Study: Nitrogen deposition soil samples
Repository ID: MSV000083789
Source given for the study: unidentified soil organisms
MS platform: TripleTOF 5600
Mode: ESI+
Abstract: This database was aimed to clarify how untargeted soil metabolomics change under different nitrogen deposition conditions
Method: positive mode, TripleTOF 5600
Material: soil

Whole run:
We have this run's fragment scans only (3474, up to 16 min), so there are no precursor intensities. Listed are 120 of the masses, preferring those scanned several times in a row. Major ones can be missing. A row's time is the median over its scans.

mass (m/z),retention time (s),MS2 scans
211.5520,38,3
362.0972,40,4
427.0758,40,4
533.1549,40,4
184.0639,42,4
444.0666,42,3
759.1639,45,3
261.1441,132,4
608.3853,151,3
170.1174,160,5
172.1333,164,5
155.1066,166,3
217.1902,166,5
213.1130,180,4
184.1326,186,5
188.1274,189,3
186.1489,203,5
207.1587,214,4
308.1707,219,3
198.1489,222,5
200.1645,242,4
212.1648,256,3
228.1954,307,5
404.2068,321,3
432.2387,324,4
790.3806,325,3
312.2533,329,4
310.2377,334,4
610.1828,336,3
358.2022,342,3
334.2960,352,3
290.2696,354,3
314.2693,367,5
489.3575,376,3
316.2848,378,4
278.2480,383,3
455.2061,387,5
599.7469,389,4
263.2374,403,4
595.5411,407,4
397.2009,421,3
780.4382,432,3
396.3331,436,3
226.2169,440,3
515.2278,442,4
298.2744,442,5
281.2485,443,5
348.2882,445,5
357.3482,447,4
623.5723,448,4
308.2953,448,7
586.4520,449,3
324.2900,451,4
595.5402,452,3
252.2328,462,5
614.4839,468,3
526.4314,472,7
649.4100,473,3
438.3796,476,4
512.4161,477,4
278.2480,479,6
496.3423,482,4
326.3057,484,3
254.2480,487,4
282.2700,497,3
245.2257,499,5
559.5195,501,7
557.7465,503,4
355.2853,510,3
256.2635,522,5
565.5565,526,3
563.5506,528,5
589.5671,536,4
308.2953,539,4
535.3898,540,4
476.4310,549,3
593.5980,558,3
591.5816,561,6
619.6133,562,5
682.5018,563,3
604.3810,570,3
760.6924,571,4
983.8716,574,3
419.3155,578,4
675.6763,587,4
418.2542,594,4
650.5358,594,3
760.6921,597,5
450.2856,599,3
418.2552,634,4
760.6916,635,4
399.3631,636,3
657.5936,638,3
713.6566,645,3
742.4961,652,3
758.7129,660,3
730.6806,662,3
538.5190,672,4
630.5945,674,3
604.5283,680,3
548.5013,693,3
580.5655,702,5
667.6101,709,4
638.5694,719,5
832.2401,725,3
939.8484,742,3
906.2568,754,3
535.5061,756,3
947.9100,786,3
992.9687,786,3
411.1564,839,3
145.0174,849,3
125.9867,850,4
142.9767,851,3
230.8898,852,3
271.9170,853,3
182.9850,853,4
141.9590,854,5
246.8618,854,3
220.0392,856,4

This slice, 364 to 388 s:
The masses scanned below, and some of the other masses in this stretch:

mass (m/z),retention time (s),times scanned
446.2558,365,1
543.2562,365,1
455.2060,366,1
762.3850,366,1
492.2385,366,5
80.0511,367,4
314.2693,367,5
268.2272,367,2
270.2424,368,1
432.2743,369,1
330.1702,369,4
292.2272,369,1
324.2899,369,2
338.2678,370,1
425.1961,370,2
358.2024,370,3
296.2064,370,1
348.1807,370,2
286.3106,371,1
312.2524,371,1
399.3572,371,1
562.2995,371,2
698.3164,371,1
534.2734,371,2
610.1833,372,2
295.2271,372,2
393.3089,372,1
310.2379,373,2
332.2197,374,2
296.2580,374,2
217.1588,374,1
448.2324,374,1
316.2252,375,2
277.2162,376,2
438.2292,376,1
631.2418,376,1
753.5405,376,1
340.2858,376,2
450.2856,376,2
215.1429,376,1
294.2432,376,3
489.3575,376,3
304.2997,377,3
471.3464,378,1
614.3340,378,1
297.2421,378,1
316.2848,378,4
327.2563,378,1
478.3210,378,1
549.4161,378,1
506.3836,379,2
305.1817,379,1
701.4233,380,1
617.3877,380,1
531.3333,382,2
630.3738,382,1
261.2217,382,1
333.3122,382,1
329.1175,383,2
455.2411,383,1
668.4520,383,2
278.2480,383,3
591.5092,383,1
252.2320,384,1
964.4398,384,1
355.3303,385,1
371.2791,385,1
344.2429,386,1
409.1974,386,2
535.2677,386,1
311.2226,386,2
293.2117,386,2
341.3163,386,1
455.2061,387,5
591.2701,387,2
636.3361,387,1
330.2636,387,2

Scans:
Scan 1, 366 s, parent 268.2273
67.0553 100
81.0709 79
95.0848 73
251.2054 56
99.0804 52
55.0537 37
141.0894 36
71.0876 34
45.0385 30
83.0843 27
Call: Composition C16H30NO2+; not identified further. (p = 0.98).
Peak formulas, by exact mass:
  99.0804: C6H11O+
  95.0848: C7H11+
  83.0843: C6H11+
  81.0709: C6H9+
  67.0553: C5H7+
  55.0537: C4H7+

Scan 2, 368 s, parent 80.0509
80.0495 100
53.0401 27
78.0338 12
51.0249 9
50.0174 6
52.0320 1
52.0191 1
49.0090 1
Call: Composition C5H6N+; not identified further.

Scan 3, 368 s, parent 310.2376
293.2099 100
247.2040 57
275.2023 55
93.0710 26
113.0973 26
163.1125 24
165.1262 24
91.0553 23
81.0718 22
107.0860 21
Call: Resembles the [M+NH4]+ spectrum of 5-(1,2,4a,5-tetramethyl-7-oxo-3,4,8,8a-tetrahydro-2H-naphthalen-1-yl)-3-methylpentanoic acid (CC1=CC(=O)CC2C1(C)CCC(C)C2(C)CCC(C)CC(=O)O, m/z 338.2690); the precursor differs by -C2H4. Formula C18H28O3, [M+NH4]+. The link is tentative.
Peak formulas, by exact mass:
  293.2099: C18H29O3+ loss of NH3
  275.2023: C18H27O2+ loss of H2O + NH3
  247.2040: C17H27O+ loss of CH5NO2
  165.1262: C11H17O+
  163.1125: C11H15O+
  107.0860: C8H11+
  93.0710: C7H9+
  91.0553: C7H7+

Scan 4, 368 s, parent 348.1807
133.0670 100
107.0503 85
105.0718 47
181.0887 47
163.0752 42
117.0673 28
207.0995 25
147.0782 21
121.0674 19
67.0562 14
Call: Composition C19H26NO5+; not identified further. A better scan would help confirm this. Some main peaks are unassigned, so the spectrum may be mixed.

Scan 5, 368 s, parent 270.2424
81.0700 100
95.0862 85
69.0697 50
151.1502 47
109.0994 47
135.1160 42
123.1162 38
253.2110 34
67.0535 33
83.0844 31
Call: Ion C16H32NO2+, likely [M+NH4]+ of C16H28O2; structure open. (p = 0.74).
Peak formulas, by exact mass:
  135.1160: C10H15+
  123.1162: C9H15+
  95.0862: C7H11+
  83.0844: C6H11+
  81.0700: C6H9+
  69.0697: C5H9+
  67.0535: C5H7+

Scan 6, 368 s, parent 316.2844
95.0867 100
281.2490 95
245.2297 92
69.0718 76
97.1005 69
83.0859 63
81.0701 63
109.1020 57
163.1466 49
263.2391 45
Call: Best ion formula, uncertain: C18H38NO3+. A better scan would help confirm this.

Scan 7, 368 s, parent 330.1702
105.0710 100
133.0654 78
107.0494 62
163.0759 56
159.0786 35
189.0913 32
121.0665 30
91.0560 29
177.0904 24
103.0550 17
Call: [M+NH4]+ of C19H20O4; a weak lead is c1cc(OCC2CO2)ccc1Cc1ccc(OCC2CO2)cc1 or something close to it. (p = 0.55).
Possible structures for C19H20O4 [M+NH4]+ (probability):
  c1cc(OCC2CO2)ccc1Cc1ccc(OCC2CO2)cc1: 0.30
  c1ccc(OCC2CO2)c(Cc2ccccc2OCC2CO2)c1: 0.12
  c1ccc(OCC2CO2)c(Cc2ccc(OCC3CO3)cc2)c1: 0.07
  other: 0.51
Peak formulas, by exact mass:
  189.0913: C12H13O2+
  177.0904: C11H13O2+
  163.0759: C10H11O2+
  133.0654: C9H9O+
  107.0494: C7H7O+
  105.0710: C8H9+
  103.0550: C8H7+

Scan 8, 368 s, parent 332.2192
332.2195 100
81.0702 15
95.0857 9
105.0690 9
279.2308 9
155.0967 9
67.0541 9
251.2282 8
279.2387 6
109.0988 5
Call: Composition C18H31NNaO3+; not identified further. Another ion of the same compound would help confirm this. (p = 0.97).
Peak formulas, by exact mass:
  332.2195: C18H31NNaO3+ precursor
  279.2308: C18H31O2+ loss of NNaO
  105.0690: C8H9+
  95.0857: C7H11+
  81.0702: C6H9+
  67.0541: C5H7+

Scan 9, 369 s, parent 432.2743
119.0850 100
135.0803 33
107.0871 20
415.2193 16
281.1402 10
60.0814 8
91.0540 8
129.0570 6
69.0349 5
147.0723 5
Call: Small ions: 91.0540 C7H7+, 60.0814 C3H10N+. No confident formula. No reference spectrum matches.

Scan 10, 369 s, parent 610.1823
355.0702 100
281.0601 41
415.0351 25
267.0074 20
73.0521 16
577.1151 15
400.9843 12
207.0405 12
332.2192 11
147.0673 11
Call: Reads as siloxane background ion. A better scan would help confirm this. (p = 0.88)

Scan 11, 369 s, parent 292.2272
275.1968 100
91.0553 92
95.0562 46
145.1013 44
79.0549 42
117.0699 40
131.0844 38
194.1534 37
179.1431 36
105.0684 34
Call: Composition C18H30NO2+; not identified further.

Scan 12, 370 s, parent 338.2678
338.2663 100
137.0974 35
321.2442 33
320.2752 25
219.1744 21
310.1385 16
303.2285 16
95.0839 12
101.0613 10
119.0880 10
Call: Best ion formula, uncertain: C20H36NO3+. (p = 0.86).
Peak formulas, by exact mass:
  338.2663: C20H36NO3+ precursor
  321.2442: C20H33O3+ loss of NH3
  219.1744: C15H23O+
  137.0974: C9H13O+

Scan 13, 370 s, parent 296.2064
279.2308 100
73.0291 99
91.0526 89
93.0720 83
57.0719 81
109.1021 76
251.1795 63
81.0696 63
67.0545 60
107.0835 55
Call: Small ions: 109.1021 C8H13+, 81.0696 C6H9+, 73.0291 C3H5O2+, 67.0545 C5H7+. No confident formula. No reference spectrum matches.

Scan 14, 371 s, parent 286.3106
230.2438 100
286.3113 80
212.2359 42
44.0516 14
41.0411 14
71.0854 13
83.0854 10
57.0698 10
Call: Ion C18H40NO+, likely [M+H]+ of C18H39NO; structure open.

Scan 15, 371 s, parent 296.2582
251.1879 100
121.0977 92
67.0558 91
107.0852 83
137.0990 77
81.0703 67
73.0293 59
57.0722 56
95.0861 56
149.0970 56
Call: Composition C18H34NO2+; not identified further.

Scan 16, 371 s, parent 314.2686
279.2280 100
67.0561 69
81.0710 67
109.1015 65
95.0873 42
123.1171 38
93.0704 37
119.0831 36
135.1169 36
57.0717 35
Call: Composition C18H36NO3+; not identified further. A better scan would help confirm this.

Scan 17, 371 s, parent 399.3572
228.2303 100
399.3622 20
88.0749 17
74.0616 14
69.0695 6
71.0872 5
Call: Composition C23H47N2O3+; not identified further. A better scan would help confirm this.

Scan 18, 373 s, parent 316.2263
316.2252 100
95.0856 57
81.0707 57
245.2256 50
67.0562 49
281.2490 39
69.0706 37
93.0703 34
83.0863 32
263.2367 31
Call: Best ion formula, uncertain: C20H30NO2+. A better scan would help confirm this. (p = 0.55).
Peak formulas, by exact mass:
  316.2252: C20H30NO2+ precursor
  245.2256: C18H29+ loss of C2HNO2
  95.0856: C7H11+
  93.0703: C7H9+
  83.0863: C6H11+
  81.0707: C6H9+
  69.0706: C5H9+

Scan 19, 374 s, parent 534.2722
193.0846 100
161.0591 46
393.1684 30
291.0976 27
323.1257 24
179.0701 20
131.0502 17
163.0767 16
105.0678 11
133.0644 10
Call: Ion C28H40NO9+, likely [M+NH4]+ of C28H36O9; structure open. (p = 0.98). Class: Phenols.
Peak formulas, by exact mass:
  193.0846: C11H13O3+
  179.0701: C10H11O3+
  161.0591: C10H9O2+
  133.0644: C9H9O+
  131.0502: C9H7O+

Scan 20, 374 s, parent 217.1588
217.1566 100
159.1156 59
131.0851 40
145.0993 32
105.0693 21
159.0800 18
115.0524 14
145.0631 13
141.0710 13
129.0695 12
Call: Small ions: 131.0851 C10H11+, 129.0695 C10H9+. No confident formula. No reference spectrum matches.

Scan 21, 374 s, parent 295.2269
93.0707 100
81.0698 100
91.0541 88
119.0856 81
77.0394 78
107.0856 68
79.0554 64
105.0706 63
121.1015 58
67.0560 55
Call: Composition C18H31O3+; not identified further. (p = 1.00).
Peak formulas, by exact mass:
  121.1015: C9H13+
  119.0856: C9H11+
  107.0856: C8H11+
  105.0706: C8H9+
  93.0707: C7H9+
  91.0541: C7H7+
  81.0698: C6H9+
  79.0554: C6H7+
  77.0394: C6H5+

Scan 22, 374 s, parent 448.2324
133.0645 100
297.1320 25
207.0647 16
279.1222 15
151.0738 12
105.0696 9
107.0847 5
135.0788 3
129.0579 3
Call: Ion C24H34NO7+, likely [M+NH4]+ of C24H30O7; structure open. (p = 0.96).
Peak formulas, by exact mass:
  297.1320: C15H21O6+
  279.1222: C15H19O5+
  207.0647: C11H11O4+
  133.0645: C9H9O+
  107.0847: C8H11+
  105.0696: C8H9+

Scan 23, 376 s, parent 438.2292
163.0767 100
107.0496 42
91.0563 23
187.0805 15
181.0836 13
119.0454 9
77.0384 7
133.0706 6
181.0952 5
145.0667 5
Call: Best ion formula, uncertain: C26H32NO5+. A better scan would help confirm this.

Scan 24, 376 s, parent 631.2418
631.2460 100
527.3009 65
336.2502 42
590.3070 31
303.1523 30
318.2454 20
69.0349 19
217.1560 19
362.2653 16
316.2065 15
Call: No confident formula. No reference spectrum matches.

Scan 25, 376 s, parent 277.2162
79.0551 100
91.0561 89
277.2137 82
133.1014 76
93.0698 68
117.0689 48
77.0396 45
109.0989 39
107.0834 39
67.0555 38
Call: Composition C18H29O2+; not identified further. (p = 1.00).
Peak formulas, by exact mass:
  277.2137: C18H29O2+ precursor
  133.1014: C10H13+
  117.0689: C9H9+
  93.0698: C7H9+
  79.0551: C6H7+
  77.0396: C6H5+

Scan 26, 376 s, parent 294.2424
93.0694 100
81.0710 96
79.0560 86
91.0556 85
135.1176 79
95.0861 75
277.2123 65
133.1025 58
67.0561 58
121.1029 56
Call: Composition C18H32NO2+; not identified further. A better scan would help confirm this.

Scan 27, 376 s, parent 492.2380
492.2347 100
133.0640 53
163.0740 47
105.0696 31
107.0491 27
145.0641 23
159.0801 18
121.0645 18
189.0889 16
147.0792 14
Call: Ion C29H34NO6+, likely [M+NH4]+ of C29H30O6; structure open. (p = 0.95).
Possible structures for C29H30O6 [M+NH4]+ (probability):
  c1ccc(OCC2CO2)c(Cc2cccc(Cc3ccccc3OCC3CO3)c2OCC2CO2)c1: 0.09
  CC(c1ccc(OCC2CO2)cc1)(c1ccc(OCC2CO2)cc1)c1ccc(OCC2CO2)cc1: 0.06
  c1cc(OCC2CO2)ccc1Cc1ccc(Cc2ccc(OCC3CO3)cc2)c(OCC2CO2)c1: 0.04
  other: 0.81
Peak formulas, by exact mass:
  492.2347: C29H34NO6+ precursor
  159.0801: C11H11O+
  147.0792: C10H11O+
  145.0641: C10H9O+
  133.0640: C9H9O+
  121.0645: C8H9O+
  107.0491: C7H7O+
  105.0696: C8H9+

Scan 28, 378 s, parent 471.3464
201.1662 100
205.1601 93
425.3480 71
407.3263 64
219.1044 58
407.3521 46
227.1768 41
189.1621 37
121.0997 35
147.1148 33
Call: Composition C30H47O4+; not identified further. Some main peaks are unassigned, so the spectrum may be mixed.

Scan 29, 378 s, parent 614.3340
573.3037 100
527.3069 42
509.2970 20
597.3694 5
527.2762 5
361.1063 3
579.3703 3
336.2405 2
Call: Ranked ion formulas (unconfirmed): C34H48NO9+ 0.17. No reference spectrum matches.

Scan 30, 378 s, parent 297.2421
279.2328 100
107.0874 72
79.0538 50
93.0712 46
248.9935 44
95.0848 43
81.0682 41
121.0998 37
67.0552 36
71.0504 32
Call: Composition C18H33O3+; not identified further.

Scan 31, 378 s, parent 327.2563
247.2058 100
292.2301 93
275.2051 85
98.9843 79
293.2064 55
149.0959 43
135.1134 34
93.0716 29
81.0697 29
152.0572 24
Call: Small ions: 81.0697 C6H9+. No confident formula. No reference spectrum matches.

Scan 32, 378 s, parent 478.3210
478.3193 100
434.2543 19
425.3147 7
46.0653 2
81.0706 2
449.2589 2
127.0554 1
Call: Small ions: 127.0554 C10H7+, 81.0706 C6H9+, 46.0653 C2H8N+. Ranked ion formulas (unconfirmed): C24H48NO6S+ 0.40. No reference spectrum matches.

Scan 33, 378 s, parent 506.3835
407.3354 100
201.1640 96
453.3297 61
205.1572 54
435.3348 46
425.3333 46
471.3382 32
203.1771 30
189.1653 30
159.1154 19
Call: Composition C30H52NO5+; not identified further. A better scan would help confirm this.

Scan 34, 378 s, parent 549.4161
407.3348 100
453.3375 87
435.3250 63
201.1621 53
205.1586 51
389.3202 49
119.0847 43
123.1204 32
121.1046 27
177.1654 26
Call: Best ion formula, uncertain: C33H57O6+. (p = 0.59).
Peak formulas, by exact mass:
  453.3375: C30H45O3+
  435.3250: C30H43O2+
  407.3348: C22H47O6+
  205.1586: C14H21O+
  119.0847: C9H11+

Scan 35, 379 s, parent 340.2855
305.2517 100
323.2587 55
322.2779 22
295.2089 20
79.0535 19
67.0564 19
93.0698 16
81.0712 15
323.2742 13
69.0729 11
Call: Composition C20H38NO3+; not identified further. A better scan would help confirm this.

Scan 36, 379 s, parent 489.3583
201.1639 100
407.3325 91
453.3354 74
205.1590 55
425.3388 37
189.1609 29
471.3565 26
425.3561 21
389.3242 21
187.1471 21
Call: Ion C30H49O5+, likely [M+H]+ of C30H48O5; structure open. (p = 0.96).
Peak formulas, by exact mass:
  453.3354: C30H45O3+ loss of 2 H2O
  425.3388: C29H45O2+ loss of CH2O2 + H2O
  407.3325: C29H43O+
  389.3242: C22H45O5+
  205.1590: C14H21O+
  201.1639: C15H21+
  187.1471: C14H19+

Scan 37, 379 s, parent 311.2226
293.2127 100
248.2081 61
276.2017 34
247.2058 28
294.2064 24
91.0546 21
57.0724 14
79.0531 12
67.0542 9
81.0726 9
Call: Ion C18H31O4+, likely [M+H]+ of C18H30O4; structure open. (p = 0.81).
Peak formulas, by exact mass:
  293.2127: C18H29O3+ loss of H2O
  247.2058: C17H27O+ loss of CH2O2 + H2O
  91.0546: C7H7+
  79.0531: C6H7+
  67.0542: C5H7+

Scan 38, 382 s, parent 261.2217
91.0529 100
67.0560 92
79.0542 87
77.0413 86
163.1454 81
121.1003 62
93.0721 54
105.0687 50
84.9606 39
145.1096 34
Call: Best ion formula, uncertain: C18H29O+.

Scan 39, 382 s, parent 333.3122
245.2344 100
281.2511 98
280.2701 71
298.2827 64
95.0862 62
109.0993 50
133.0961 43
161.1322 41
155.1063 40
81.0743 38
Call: Composition C18H41N2O3+; not identified further. Another ion of the same compound would help confirm this.

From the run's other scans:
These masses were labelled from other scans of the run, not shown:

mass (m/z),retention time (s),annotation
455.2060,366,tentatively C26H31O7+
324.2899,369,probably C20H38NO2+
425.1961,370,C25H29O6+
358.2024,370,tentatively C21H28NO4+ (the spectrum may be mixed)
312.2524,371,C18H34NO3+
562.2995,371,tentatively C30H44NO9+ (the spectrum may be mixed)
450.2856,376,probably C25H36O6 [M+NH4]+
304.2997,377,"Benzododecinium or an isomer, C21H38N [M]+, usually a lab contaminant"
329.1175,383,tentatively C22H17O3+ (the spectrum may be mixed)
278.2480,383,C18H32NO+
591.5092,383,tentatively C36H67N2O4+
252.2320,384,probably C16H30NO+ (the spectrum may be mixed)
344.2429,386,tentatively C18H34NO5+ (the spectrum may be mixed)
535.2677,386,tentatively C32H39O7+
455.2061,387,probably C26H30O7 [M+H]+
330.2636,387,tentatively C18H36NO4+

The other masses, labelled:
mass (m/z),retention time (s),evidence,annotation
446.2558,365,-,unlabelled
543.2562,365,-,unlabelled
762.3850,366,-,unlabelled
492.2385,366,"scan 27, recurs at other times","probably C29H30O6 [M+NH4]+ (perhaps background, or a peak's tail)"
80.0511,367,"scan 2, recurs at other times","probably C5H6N+ (perhaps background, or a peak's tail)"
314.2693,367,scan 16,probably C18H36NO3+
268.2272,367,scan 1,C16H30NO2+
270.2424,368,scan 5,probably C16H28O2 [M+NH4]+
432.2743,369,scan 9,unlabelled
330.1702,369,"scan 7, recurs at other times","tentatively c1cc(OCC2CO2)ccc1Cc1ccc(OCC2CO2)cc1 or an isomer, C19H20O4 [M+NH4]+, usually a lab contaminant (perhaps background, or a peak's tail)"
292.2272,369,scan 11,probably C18H30NO2+
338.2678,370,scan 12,tentatively C20H36NO3+
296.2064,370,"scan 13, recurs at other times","unlabelled (perhaps background, or a peak's tail)"
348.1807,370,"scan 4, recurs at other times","probably C19H26NO5+ (the spectrum may be mixed) (perhaps background, or a peak's tail)"
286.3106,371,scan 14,probably C18H39NO [M+H]+
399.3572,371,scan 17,probably C23H47N2O3+
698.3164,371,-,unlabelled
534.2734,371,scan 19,probably C28H36O9 [M+NH4]+
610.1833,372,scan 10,probably a siloxane background ion
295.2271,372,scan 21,C18H31O3+
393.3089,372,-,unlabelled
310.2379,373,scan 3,probably C18H28O3 [M+NH4]+
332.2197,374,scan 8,probably C18H31NNaO3+
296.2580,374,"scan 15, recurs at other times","probably C18H34NO2+ (perhaps background, or a peak's tail)"
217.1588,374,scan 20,unlabelled
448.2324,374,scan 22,probably C24H30O7 [M+NH4]+
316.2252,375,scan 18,tentatively C20H30NO2+
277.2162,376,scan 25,C18H29O2+
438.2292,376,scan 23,tentatively C26H32NO5+
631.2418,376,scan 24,unlabelled
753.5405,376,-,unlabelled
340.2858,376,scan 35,probably C20H38NO3+
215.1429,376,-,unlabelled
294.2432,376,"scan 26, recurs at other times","probably C18H32NO2+ (perhaps background, or a peak's tail)"
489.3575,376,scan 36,probably C30H48O5 [M+H]+
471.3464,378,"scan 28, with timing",probably [M+H-H2O]+ of the molecule that gives 489.3575 (C30H48O5)
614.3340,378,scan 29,unlabelled
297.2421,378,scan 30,probably C18H33O3+
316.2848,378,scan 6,tentatively C18H38NO3+
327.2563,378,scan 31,unlabelled
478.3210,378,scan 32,unlabelled
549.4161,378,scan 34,tentatively C33H57O6+
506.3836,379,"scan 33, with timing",probably [M+NH4]+ of the molecule that gives 489.3575 (C30H48O5)
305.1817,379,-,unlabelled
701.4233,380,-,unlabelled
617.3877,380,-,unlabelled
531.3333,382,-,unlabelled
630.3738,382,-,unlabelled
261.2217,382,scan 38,tentatively C18H29O+
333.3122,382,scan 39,probably C18H41N2O3+
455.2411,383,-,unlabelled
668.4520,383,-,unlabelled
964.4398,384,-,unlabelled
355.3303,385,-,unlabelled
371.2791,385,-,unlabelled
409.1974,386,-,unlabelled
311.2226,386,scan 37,probably C18H30O4 [M+H]+
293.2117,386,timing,probably [M+H-H2O]+ of the molecule that gives 311.2226 (C18H30O4)
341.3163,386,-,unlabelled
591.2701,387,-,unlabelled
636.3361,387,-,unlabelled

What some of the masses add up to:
- At 376 s, 3 masses probably come from one molecule, C30H48O5: 489.3575 [M+H]+, 506.3836 [M+NH4]+ and 471.3464 [M+H-H2O]+.
- At 386 s, 2 masses probably come from one molecule, C18H30O4: 311.2226 [M+H]+ and 293.2117 [M+H-H2O]+.